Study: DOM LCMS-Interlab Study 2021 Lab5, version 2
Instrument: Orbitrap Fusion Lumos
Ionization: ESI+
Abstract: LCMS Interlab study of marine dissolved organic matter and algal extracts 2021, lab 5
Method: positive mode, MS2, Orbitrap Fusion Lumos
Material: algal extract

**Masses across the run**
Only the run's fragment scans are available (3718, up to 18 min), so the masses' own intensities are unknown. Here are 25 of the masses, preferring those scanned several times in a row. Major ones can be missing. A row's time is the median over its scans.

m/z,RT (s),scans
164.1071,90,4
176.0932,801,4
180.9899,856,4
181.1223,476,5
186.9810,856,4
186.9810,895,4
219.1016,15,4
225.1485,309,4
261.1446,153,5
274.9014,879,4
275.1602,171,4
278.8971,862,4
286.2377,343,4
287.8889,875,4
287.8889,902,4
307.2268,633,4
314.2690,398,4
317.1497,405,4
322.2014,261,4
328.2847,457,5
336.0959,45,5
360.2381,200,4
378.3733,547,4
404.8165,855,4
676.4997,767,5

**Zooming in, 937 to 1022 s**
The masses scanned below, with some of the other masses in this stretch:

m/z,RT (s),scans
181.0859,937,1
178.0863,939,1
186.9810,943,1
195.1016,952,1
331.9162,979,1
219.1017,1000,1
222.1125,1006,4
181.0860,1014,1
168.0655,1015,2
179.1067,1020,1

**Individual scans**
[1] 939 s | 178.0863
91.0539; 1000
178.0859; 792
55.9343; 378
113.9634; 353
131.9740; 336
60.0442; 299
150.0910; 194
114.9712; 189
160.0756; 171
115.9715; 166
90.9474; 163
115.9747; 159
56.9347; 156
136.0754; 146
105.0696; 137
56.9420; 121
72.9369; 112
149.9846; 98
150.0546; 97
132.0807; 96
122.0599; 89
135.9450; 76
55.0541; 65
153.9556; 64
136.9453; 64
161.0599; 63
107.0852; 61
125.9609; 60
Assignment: The ion is C10H12NO2+.

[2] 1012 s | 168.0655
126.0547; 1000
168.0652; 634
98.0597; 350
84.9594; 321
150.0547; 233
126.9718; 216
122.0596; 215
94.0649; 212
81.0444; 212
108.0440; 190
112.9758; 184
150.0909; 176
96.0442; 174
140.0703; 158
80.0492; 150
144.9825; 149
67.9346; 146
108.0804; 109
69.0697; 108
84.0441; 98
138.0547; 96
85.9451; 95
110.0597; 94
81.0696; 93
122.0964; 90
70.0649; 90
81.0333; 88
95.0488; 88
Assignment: The ion is C8H10NO3+.
Peaks: 69.0697 C5H9+ loss of C3HNO3; 70.0649 C4H8N+ loss of C4H2O3; 80.0492 C5H6N+ loss of C3H4O3; 81.0333 C5H5O+ loss of C3H5NO2; 81.0696 C6H9+ loss of C2HNO3; 84.0441 C4H6NO+ loss of C4H4O2; 94.0649 C6H8N+ loss of C2H2O3; 95.0488 C6H7O+ loss of C2H3NO2; 96.0442 C5H6NO+ loss of C3H4O2; 98.0597 C5H8NO+ loss of C3H2O2; 108.0440 C6H6NO+ loss of C2H4O2; 110.0597 C6H8NO+ loss of C2H2O2; 122.0596 C7H8NO+ loss of CH2O2; 126.0547 C6H8NO2+ loss of C2H2O; 138.0547 C7H8NO2+ loss of CH2O; 140.0703 C7H10NO2+ loss of CO; 150.0547 C8H8NO2+ loss of H2O; 168.0652 precursor

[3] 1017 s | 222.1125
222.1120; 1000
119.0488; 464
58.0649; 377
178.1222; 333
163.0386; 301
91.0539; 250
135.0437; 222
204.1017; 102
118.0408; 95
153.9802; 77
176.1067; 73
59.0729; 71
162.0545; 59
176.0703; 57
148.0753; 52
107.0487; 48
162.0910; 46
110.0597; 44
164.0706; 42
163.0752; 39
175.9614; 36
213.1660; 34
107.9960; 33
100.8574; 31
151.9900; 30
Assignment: The ion is C12H16NO3+.
Peaks: 58.0649 C3H8N+ loss of C9H8O3; 91.0539 C7H7+ loss of C5H9NO3; 107.0487 C7H7O+ loss of C5H9NO2; 110.0597 C6H8NO+ loss of C6H8O2; 118.0408 C8H6O+•; 119.0488 C8H7O+ loss of C4H9NO2; 135.0437 C8H7O2+ loss of C4H9NO; 148.0753 C9H10NO+ loss of C3H6O2; 162.0545 C9H8NO2+ loss of C3H8O; 162.0910 C10H12NO+ loss of C2H4O2; 163.0386 C9H7O3+ loss of C3H9N; 163.0752 C10H11O2+ loss of C2H5NO; 164.0706 C9H10NO2+ loss of C3H6O; 176.0703 C10H10NO2+ loss of C2H6O; 176.1067 C11H14NO+ loss of CH2O2; 178.1222 C11H16NO+ loss of CO2; 204.1017 C12H14NO2+ loss of H2O; 222.1120 precursor

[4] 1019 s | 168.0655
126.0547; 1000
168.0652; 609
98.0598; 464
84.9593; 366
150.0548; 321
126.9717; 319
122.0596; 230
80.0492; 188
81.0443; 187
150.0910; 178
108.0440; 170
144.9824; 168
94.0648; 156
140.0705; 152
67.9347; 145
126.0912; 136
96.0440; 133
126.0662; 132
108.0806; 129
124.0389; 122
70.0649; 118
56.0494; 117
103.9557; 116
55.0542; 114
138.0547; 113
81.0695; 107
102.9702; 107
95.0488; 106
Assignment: The ion is C8H10NO3+.
Peaks: 55.0542 C4H7+ loss of C4H3NO3; 56.0494 C3H6N+ loss of C5H4O3; 70.0649 C4H8N+ loss of C4H2O3; 80.0492 C5H6N+ loss of C3H4O3; 81.0695 C6H9+ loss of C2HNO3; 94.0648 C6H8N+ loss of C2H2O3; 95.0488 C6H7O+ loss of C2H3NO2; 96.0440 C5H6NO+ loss of C3H4O2; 98.0598 C5H8NO+ loss of C3H2O2; 108.0440 C6H6NO+ loss of C2H4O2; 122.0596 C7H8NO+ loss of CH2O2; 124.0389 C6H6NO2+ loss of C2H4O; 126.0547 C6H8NO2+ loss of C2H2O; 138.0547 C7H8NO2+ loss of CH2O; 140.0705 C7H10NO2+ loss of CO; 150.0548 C8H8NO2+ loss of H2O; 168.0652 precursor

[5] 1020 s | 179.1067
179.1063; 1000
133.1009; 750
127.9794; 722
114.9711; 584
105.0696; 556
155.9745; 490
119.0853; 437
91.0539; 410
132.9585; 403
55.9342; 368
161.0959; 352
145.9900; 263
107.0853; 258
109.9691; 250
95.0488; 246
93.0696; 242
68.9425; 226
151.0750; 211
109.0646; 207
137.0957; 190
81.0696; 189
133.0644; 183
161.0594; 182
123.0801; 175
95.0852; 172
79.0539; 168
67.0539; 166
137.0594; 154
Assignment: The ion is C11H15O2+.
Peaks: 67.0539 C5H7+ loss of C6H8O2; 79.0539 C6H7+ loss of C5H8O2; 81.0696 C6H9+ loss of C5H6O2; 91.0539 C7H7+ loss of C4H8O2; 93.0696 C7H9+ loss of C4H6O2; 95.0488 C6H7O+ loss of C5H8O; 95.0852 C7H11+ loss of C4H4O2; 105.0696 C8H9+ loss of C3H6O2; 107.0853 C8H11+ loss of C3H4O2; 109.0646 C7H9O+ loss of C4H6O; 119.0853 C9H11+ loss of C2H4O2; 123.0801 C8H11O+ loss of C3H4O; 133.0644 C9H9O+ loss of C2H6O; 133.1009 C10H13+ loss of CH2O2; 137.0594 C8H9O2+ loss of C3H6; 137.0957 C9H13O+ loss of C2H2O; 151.0750 C9H11O2+ loss of C2H4; 161.0959 C11H13O+ loss of H2O; 179.1063 precursor

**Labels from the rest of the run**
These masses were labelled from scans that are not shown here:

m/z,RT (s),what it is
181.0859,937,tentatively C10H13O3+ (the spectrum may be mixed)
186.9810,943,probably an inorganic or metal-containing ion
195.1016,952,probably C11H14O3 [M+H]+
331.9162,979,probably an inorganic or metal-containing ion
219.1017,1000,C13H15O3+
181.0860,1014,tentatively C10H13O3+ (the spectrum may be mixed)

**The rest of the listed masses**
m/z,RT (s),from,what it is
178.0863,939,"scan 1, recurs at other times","probably C10H12NO2+ (perhaps background, or a peak's tail)"
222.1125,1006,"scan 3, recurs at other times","C12H16NO3+ (perhaps background, or a peak's tail)"
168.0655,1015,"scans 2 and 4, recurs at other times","C8H10NO3+ (perhaps background, or a peak's tail)"
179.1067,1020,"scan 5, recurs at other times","C11H15O2+ (perhaps background, or a peak's tail)"